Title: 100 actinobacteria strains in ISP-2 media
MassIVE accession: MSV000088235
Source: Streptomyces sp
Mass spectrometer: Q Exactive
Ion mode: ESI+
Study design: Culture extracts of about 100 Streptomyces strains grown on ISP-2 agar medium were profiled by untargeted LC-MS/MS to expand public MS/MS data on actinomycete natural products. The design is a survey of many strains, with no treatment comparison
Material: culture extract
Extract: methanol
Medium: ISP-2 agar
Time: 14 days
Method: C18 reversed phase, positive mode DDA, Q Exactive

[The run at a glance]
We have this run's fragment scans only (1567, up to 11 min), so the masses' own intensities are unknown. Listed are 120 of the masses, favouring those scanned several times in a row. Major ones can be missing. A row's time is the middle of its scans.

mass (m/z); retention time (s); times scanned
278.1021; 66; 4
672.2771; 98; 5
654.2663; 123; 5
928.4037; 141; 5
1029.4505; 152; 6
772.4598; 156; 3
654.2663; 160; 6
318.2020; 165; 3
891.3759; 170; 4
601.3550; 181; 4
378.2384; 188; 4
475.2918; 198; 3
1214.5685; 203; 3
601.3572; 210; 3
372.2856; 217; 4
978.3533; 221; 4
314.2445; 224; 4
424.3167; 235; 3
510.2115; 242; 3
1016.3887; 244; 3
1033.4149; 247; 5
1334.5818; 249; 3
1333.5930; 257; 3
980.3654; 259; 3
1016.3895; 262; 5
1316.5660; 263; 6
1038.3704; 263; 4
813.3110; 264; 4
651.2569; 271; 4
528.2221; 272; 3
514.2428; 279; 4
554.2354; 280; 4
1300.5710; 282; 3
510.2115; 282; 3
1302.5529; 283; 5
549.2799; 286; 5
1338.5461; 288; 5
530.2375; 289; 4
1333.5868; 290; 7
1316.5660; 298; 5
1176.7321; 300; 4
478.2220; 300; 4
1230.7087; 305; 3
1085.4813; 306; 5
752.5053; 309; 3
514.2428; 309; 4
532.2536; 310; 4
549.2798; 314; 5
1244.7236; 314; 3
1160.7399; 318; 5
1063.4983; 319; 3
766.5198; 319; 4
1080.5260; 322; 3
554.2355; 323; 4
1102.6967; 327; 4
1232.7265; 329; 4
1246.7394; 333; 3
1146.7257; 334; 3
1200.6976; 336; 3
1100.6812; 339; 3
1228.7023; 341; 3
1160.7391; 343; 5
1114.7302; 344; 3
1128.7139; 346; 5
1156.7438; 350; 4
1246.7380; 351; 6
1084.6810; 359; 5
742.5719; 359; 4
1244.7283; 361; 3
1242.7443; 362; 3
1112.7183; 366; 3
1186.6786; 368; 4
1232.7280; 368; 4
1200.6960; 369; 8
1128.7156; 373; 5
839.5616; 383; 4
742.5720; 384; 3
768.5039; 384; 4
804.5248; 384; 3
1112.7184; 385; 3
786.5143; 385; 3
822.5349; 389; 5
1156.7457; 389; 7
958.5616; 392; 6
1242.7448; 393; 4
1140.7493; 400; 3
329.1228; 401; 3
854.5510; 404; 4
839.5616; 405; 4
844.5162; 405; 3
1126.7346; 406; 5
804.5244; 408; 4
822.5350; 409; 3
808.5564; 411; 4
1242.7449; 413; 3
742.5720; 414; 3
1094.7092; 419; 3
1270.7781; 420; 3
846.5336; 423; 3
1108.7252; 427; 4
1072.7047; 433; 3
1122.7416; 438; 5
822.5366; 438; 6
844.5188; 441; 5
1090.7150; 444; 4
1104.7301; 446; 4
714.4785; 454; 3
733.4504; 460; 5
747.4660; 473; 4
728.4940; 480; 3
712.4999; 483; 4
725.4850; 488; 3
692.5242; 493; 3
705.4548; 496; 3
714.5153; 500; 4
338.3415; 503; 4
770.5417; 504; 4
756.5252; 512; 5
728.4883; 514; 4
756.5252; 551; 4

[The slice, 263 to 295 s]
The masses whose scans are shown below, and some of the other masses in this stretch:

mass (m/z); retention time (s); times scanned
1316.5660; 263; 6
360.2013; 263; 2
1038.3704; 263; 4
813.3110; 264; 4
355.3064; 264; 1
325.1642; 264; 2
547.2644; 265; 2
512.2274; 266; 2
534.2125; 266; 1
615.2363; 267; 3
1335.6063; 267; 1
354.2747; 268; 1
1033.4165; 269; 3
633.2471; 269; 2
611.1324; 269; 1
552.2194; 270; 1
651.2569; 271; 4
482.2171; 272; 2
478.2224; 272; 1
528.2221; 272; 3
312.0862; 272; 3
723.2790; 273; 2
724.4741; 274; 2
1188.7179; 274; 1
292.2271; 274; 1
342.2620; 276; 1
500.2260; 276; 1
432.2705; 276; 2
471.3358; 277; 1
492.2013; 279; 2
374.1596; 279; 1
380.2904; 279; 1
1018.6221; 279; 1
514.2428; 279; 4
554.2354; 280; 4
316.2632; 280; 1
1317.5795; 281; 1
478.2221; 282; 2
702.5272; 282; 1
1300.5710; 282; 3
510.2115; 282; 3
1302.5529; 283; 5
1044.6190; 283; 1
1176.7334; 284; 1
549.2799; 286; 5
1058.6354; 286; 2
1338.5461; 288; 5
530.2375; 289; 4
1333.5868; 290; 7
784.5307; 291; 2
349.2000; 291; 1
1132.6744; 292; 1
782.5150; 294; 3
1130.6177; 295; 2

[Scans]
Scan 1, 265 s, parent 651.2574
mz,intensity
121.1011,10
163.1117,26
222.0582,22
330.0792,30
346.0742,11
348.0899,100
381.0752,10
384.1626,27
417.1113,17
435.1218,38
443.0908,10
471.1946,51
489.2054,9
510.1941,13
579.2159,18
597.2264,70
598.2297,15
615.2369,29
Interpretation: Ion formula C31H43N2O11S+; adduct and structure open. Another ion of the same compound would help confirm this. Estimated probability 0.91.
Peak assignments:
- 615.2369: C31H39N2O9S+ (2 H2O lost)
- 597.2264: C31H37N2O8S+ (3 H2O lost)
- 579.2159: C31H35N2O7S+
- 510.1941: C28H32NO6S+
- 489.2054: C25H33N2O6S+ (C6H10O5 lost)
- 471.1946: C25H31N2O5S+ (C6H12O6 lost)
- 435.1218: C20H23N2O7S+
- 417.1113: C20H21N2O6S+
- 384.1626: C22H26NO3S+
- 381.0752: C16H17N2O7S+
- 348.0899: C17H18NO5S+
- 346.0742: C17H16NO5S+
- 330.0792: C17H16NO4S+
- 222.0582: C11H12NO2S+
- 163.1117: C11H15O+
- 121.1011: C9H13+

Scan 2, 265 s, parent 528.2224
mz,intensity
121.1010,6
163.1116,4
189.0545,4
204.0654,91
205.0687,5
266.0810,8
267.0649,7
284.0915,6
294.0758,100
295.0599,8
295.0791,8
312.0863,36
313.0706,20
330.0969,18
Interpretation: Ion C28H34NO9+, likely [M+H]+ of C28H33NO9; structure open. Estimated probability 0.98. Class: Naphthalenes.
Peak assignments:
- 330.0969: C17H16NO6+ (C11H18O3 lost)
- 313.0706: C17H13O6+
- 312.0863: C17H14NO5+
- 295.0599: C17H11O5+
- 294.0758: C17H12NO4+
- 284.0915: C16H14NO4+
- 267.0649: C16H11O4+
- 266.0810: C16H12NO3+
- 204.0654: C11H10NO3+
- 189.0545: C11H9O3+
- 163.1116: C11H15O+
- 121.1010: C9H13+

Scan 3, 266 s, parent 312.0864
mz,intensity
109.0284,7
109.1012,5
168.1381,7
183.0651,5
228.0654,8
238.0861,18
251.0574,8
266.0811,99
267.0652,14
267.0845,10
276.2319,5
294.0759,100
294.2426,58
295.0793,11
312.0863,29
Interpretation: Ion formula C17H14NO5+; adduct and structure open. Estimated probability 1.00.
Peak assignments:
- 312.0863: precursor
- 294.0759: C17H12NO4+ (H2O lost)
- 267.0652: C16H11O4+ (CH3NO lost)
- 266.0811: C16H12NO3+ (CH2O2 lost)
- 238.0861: C15H12NO2+ (C2H2O3 lost)
- 228.0654: C13H10NO3+ (C4H4O2 lost)
- 109.0284: C6H5O2+

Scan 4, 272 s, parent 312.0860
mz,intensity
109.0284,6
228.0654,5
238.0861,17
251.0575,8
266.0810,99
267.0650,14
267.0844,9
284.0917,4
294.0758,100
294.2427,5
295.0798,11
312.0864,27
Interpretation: Ion formula C17H14NO5+; adduct and structure open. Estimated probability 1.00.
Peak assignments:
- 312.0864: precursor
- 294.0758: C17H12NO4+ (H2O lost)
- 284.0917: C16H14NO4+ (CO lost)
- 267.0650: C16H11O4+ (CH3NO lost)
- 266.0810: C16H12NO3+ (CH2O2 lost)
- 238.0861: C15H12NO2+ (C2H2O3 lost)
- 228.0654: C13H10NO3+ (C4H4O2 lost)
- 109.0284: C6H5O2+

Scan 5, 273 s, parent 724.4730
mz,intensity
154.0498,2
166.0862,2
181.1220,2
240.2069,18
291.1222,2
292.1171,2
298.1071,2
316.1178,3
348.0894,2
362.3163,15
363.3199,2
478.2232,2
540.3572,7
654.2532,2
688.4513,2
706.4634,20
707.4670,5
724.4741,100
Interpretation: Neutral losses: H2O to 706.4634. By mass alone: 166.0862 C9H12NO2+, 154.0498 C7H8NO3+.

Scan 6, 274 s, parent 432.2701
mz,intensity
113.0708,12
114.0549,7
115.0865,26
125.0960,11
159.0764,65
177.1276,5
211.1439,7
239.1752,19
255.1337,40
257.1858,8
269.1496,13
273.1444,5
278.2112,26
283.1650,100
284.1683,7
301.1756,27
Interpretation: Ranked ion formulas (unconfirmed): C20H38N3O7+, score 0.55. If right, neutral C20H37N3O7, [M+H]+. Under C20H38N3O7+: fragment formulas: 301.1756 C14H25N2O5+, 283.1650 C14H23N2O4+, 278.2112 C17H28NO2+, 273.1444 C12H21N2O5+, 269.1496 C13H21N2O4+, 257.1858 C13H25N2O3+, 255.1337 C12H19N2O4+, 239.1752 C13H23N2O2+, 211.1439 C11H19N2O2+, 177.1276 C12H17O+, 159.0764 C6H11N2O3+, 125.0960 C8H13O+, 115.0865 C5H11N2O+, 114.0549 C5H8NO2+, 113.0708 C5H9N2O+.

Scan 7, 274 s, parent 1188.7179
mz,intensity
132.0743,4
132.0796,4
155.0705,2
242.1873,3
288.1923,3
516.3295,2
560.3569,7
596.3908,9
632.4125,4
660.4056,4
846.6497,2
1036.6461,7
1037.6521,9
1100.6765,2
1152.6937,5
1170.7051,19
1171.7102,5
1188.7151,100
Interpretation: Neutral losses: H2O to 1170.7051. By mass alone: 155.0705 C8H11O3+.

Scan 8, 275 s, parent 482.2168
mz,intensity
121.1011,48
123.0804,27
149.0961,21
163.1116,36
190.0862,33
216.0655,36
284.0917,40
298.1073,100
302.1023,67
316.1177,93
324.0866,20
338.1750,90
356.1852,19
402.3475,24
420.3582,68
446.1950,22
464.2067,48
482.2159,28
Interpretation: Ion formula C27H32NO7+; adduct and structure open. Estimated probability 0.98.
Peak assignments:
- 482.2159: precursor
- 464.2067: C27H30NO6+ (H2O lost)
- 446.1950: C27H28NO5+ (2 H2O lost)
- 356.1852: C21H26NO4+ (C6H6O3 lost)
- 338.1750: C21H24NO3+ (C6H8O4 lost)
- 324.0866: C18H14NO5+ (C9H18O2 lost)
- 316.1177: C17H18NO5+ (C10H14O2 lost)
- 302.1023: C16H16NO5+ (C11H16O2 lost)
- 298.1073: C17H16NO4+ (C10H16O3 lost)
- 284.0917: C16H14NO4+ (C11H18O3 lost)
- 216.0655: C12H10NO3+
- 190.0862: C11H12NO2+
- 163.1116: C11H15O+
- 149.0961: C10H13O+
- 123.0804: C8H11O+
- 121.1011: C9H13+

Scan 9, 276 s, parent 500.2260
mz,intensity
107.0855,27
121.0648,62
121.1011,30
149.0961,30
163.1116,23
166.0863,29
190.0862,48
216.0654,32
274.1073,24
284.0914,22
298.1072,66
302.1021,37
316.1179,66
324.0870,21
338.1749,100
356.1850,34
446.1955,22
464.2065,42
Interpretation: Best ion formula, uncertain: C27H34NO8+. Another ion of the same compound would help confirm this. Estimated probability 0.80.
Peak assignments:
- 464.2065: C27H30NO6+ (2 H2O lost)
- 446.1955: C27H28NO5+ (3 H2O lost)
- 356.1850: C21H26NO4+ (C6H8O4 lost)
- 338.1749: C21H24NO3+ (C6H10O5 lost)
- 324.0870: C18H14NO5+ (C9H20O3 lost)
- 316.1179: C17H18NO5+ (C10H16O3 lost)
- 302.1021: C16H16NO5+ (C11H18O3 lost)
- 298.1072: C17H16NO4+
- 284.0914: C16H14NO4+
- 274.1073: C15H16NO4+
- 216.0654: C12H10NO3+
- 190.0862: C11H12NO2+
- 166.0863: C9H12NO2+
- 163.1116: C11H15O+
- 149.0961: C10H13O+
- 121.1011: C9H13+
- 121.0648: C8H9O+
- 107.0855: C8H11+

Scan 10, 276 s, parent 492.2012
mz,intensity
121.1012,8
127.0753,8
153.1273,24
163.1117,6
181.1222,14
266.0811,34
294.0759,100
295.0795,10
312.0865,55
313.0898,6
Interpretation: Ion C28H30NO7+, likely [M+H]+ of C28H29NO7; structure open. Estimated probability 0.72.
Peak assignments:
- 312.0865: C17H14NO5+ (C11H16O2 lost)
- 294.0759: C17H12NO4+ (C11H18O3 lost)
- 266.0811: C16H12NO3+
- 181.1222: C11H17O2+
- 163.1117: C11H15O+
- 153.1273: C10H17O+
- 127.0753: C7H11O2+
- 121.1012: C9H13+

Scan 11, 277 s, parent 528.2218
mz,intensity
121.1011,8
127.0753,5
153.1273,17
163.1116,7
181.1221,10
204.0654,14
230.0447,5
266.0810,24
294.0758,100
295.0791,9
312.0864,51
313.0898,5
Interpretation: Ion C28H34NO9+, likely [M+H]+ of C28H33NO9; structure open. Estimated probability 0.95. Class: Naphthalenes.
Peak assignments:
- 312.0864: C17H14NO5+
- 294.0758: C17H12NO4+
- 266.0810: C16H12NO3+
- 230.0447: C12H8NO4+
- 204.0654: C11H10NO3+
- 181.1221: C11H17O2+
- 163.1116: C11H15O+
- 153.1273: C10H17O+
- 127.0753: C7H11O2+
- 121.1011: C9H13+

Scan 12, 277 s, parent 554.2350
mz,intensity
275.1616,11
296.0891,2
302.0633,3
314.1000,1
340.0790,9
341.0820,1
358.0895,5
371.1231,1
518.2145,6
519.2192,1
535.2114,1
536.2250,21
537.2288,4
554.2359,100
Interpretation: Ion C28H37NNaO9+, likely [M+Na]+ of C28H37NO9; structure open. Estimated probability 0.98.
Peak assignments:
- 554.2359: precursor
- 536.2250: C28H35NNaO8+ (H2O lost)
- 358.0895: C16H17NNaO7+ (C12H20O2 lost)
- 340.0790: C16H15NNaO6+
- 314.1000: C15H17NNaO5+
- 302.0633: C13H13NNaO6+
- 296.0891: C15H15NNaO4+
- 275.1616: C15H24NaO3+

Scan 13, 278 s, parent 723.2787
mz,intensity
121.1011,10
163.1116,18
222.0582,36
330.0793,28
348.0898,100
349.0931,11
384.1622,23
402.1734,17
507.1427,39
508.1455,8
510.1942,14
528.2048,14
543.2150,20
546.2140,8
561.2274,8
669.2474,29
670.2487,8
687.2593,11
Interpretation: Neutral losses: 3 H2O to 669.2474, C6H12O6 to 543.2150. By mass alone: 163.1116 C11H15O+, 121.1011 C9H13+.

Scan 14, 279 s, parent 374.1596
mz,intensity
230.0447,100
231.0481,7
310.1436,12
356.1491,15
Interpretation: Best ion formula, uncertain: C20H24NO6+. Estimated probability 0.87.
Peak assignments:
- 356.1491: C20H22NO5+ (H2O lost)
- 310.1436: C19H20NO3+ (CH2O2 + H2O lost)
- 230.0447: C12H8NO4+ (C8H16O2 lost)

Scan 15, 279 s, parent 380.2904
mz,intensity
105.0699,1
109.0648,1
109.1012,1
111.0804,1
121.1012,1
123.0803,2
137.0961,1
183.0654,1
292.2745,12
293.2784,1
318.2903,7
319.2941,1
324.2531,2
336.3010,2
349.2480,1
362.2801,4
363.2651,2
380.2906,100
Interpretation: Ion C21H38N3O3+, likely [M+H]+ of C21H37N3O3; structure open. Estimated probability 0.92.
Peak assignments:
- 380.2906: precursor
- 363.2651: C21H35N2O3+ (NH3 lost)
- 362.2801: C21H36N3O2+ (H2O lost)
- 349.2480: C20H33N2O3+ (CH5N lost)
- 336.3010: C20H38N3O+ (CO2 lost)
- 324.2531: C19H34NO3+ (C2H4N2 lost)
- 318.2903: C20H36N3+ (CH2O3 lost)
- 292.2745: C18H34N3+ (C3H4O3 lost)
- 137.0961: C9H13O+
- 123.0803: C8H11O+
- 121.1012: C9H13+
- 111.0804: C7H11O+
- 109.1012: C8H13+
- 109.0648: C7H9O+
- 105.0699: C8H9+

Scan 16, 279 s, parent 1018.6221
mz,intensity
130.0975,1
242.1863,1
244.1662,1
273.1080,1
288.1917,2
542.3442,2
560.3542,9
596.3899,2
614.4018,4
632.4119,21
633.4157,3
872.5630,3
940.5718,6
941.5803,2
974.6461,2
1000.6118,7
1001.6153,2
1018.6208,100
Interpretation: Neutral losses: H2O to 1000.6118, C6H10O4 to 872.5630. By mass alone: 130.0975 C5H12N3O+.

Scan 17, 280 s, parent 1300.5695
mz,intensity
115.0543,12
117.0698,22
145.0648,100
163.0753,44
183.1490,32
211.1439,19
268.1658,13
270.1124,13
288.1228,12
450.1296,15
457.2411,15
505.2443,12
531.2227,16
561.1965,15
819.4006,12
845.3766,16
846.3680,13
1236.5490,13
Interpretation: By mass alone: 117.0698 C9H9+, 115.0543 C9H7+.

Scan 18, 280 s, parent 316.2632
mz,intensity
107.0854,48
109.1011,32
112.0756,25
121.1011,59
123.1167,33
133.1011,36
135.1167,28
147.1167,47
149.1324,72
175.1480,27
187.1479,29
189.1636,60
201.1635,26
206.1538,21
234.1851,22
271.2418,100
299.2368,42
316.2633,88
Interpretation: Ion formula C21H34NO+; adduct and structure open. Estimated probability 0.91.
Peak assignments:
- 316.2633: precursor
- 299.2368: C21H31O+ (NH3 lost)
- 271.2418: C20H31+ (CH3NO lost)
- 234.1851: C15H24NO+ (C6H10 lost)
- 206.1538: C13H20NO+ (C8H14 lost)
- 201.1635: C15H21+ (C6H13NO lost)
- 189.1636: C14H21+ (C7H13NO lost)
- 187.1479: C14H19+ (C7H15NO lost)
- 175.1480: C13H19+ (C8H15NO lost)
- 149.1324: C11H17+ (C10H17NO lost)
- 147.1167: C11H15+ (C10H19NO lost)
- 135.1167: C10H15+ (C11H19NO lost)
- 133.1011: C10H13+ (C11H21NO lost)
- 123.1167: C9H15+ (C12H19NO lost)
- 121.1011: C9H13+ (C12H21NO lost)
- 112.0756: C6H10NO+
- 109.1011: C8H13+
- 107.0854: C8H11+

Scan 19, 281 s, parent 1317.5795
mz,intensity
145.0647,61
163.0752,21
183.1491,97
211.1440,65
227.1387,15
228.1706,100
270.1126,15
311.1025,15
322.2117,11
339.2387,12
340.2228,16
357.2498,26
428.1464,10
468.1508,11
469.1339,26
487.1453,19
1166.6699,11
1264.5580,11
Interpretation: Unknown.

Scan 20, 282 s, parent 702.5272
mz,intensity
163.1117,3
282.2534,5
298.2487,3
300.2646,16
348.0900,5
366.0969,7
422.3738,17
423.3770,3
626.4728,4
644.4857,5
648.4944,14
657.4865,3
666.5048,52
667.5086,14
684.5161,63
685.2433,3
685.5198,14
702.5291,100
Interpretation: Best ion formula, uncertain: C40H73NNaO7+. Estimated probability 0.67.
Peak assignments:
- 702.5291: precursor
- 684.5161: C40H71NNaO6+ (H2O lost)
- 644.4857: C37H67NNaO6+ (C3H6O lost)
- 163.1117: C11H15O+

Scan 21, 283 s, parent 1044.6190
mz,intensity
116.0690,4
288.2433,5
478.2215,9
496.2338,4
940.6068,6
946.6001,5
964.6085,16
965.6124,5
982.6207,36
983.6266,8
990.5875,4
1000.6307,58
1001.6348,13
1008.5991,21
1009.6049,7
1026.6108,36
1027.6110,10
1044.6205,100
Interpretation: Neutral losses: H2O to 1026.6108, 2 H2O to 1008.5991, CO2 to 1000.6307.

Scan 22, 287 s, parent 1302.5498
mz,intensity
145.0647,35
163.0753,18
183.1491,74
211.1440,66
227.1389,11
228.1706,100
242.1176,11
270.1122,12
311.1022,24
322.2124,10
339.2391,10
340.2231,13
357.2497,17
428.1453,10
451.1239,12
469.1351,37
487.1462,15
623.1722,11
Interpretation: No annotation.

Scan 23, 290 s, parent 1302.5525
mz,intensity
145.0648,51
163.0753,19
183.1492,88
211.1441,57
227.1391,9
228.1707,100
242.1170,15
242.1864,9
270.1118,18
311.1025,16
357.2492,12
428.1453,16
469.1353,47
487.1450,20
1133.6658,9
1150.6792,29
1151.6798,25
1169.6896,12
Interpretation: Not annotated.

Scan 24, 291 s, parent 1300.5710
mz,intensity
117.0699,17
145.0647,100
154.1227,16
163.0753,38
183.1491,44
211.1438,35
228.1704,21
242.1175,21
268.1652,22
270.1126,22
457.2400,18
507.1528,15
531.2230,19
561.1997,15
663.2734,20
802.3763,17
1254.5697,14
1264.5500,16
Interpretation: Neutral losses: 2 H2O to 1264.5500. By mass alone: 154.1227 C9H16NO+, 117.0699 C9H9+.

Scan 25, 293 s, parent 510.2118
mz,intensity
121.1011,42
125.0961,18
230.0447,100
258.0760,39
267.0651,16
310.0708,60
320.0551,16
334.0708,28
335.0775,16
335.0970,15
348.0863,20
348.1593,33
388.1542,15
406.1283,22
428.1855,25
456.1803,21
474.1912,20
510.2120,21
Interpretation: [M+H]+ of C28H31NO8; probably Hygrocin D, CCC1C=CC(O)C(C)OC(=O)C(C)=CC2C(=O)NC3=CC(=O)c4c(cc(C)c(O)c4C(=O)CC1)C32O or a near isomer. Estimated probability 0.75. Class: Macrolactams.
Peak assignments:
- 510.2120: precursor
- 474.1912: C28H28NO6+ (2 H2O lost)
- 456.1803: C28H26NO5+ (3 H2O lost)
- 428.1855: C27H26NO4+
- 406.1283: C23H20NO6+ (C5H12O2 lost)
- 388.1542: C24H22NO4+ (C4H10O4 lost)
- 348.1593: C22H22NO3+ (C6H10O5 lost)
- 348.0863: C20H14NO5+ (C8H18O3 lost)
- 334.0708: C19H12NO5+ (C9H20O3 lost)
- 320.0551: C18H10NO5+ (C10H22O3 lost)
- 310.0708: C17H12NO5+
- 267.0651: C16H11O4+
- 258.0760: C14H12NO4+
- 230.0447: C12H8NO4+
- 125.0961: C8H13O+
- 121.1011: C9H13+
Candidates for C28H31NO8 [M+H]+, with the chance of each:
- 0.25 Hygrocin D, CCC1C=CC(O)C(C)OC(=O)C(C)=CC2C(=O)NC3=CC(=O)c4c(cc(C)c(O)c4C(=O)CC1)C32O
- 0.06 Hygrocin A, CCC1C=CC(O)C(C)OC(=O)C(C)=CCC(=O)NC2=CC(=O)c3c(cc(C)c(O)c3C(=O)CC1)C2=O
- 0.06 Hygrocin F, CCC1C=CC(C(C)O)OC(=O)C(C)=CC2C(=O)NC3=CC(=O)c4c(cc(C)c(O)c4C(=O)CC1)C32O
- 0.63 not listed

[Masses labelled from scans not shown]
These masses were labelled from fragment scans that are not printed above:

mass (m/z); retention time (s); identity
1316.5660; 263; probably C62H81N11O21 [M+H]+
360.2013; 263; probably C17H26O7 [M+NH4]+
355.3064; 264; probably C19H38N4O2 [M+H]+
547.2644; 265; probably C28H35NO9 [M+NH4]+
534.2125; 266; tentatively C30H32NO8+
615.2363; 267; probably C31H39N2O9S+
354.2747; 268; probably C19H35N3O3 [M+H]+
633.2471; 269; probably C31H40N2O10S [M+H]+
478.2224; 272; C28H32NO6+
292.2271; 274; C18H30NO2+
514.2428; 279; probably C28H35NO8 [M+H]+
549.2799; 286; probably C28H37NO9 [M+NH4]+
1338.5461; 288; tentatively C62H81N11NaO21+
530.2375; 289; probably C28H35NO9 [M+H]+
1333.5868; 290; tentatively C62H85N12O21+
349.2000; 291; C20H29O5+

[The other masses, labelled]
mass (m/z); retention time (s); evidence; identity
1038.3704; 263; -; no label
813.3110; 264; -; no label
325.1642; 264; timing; probably [M+H-H2O]+ of the molecule that gives 360.2013 (C17H26O7)
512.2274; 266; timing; probably [M+H-H2O]+ of the molecule that gives 547.2644 (C28H35NO9)
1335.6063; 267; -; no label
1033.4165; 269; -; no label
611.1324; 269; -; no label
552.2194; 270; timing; probably [M+Na]+ of the molecule that gives 547.2644 (C28H35NO9)
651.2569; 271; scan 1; probably C31H43N2O11S+
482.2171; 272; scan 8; C27H32NO7+
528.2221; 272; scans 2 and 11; probably C28H33NO9 [M+H]+
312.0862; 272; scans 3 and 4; C17H14NO5+
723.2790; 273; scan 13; no label
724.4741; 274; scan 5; no label
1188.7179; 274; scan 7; no label
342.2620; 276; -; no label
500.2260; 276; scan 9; tentatively C27H34NO8+
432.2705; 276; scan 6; no label
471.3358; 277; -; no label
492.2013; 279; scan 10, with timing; probably [M+H-H2O]+ of the molecule that gives 510.2115 (likely Hygrocin D or an isomer)
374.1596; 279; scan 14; tentatively C20H24NO6+
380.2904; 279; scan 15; probably C21H37N3O3 [M+H]+
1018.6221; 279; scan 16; no label
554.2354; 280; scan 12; probably C28H37NO9 [M+Na]+
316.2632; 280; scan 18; C21H34NO+
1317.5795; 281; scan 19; no label
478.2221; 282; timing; probably [M+H-2H2O]+ of the molecule that gives 514.2428 (C28H35NO8)
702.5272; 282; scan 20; tentatively C40H73NNaO7+
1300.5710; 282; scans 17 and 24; no label
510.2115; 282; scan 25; likely Hygrocin D or an isomer, C28H31NO8 [M+H]+
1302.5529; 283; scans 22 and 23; no label
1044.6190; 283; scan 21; no label
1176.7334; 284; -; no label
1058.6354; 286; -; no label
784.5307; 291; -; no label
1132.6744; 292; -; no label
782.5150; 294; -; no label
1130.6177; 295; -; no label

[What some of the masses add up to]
- At 263 s, 2 masses probably come from one molecule, C17H26O7: 360.2013 [M+NH4]+ and 325.1642 [M+H-H2O]+.
- At 265 s, 3 masses probably come from one molecule, C28H35NO9: 547.2644 [M+NH4]+, 552.2194 [M+Na]+ and 512.2274 [M+H-H2O]+.
- At 279 s, 2 masses probably come from one molecule, C28H35NO8: 514.2428 [M+H]+ and 478.2221 [M+H-2H2O]+.
- At 282 s, 2 masses probably come from one molecule, likely Hygrocin D or an isomer (C28H31NO8): 510.2115 [M+H]+ and 492.2013 [M+H-H2O]+.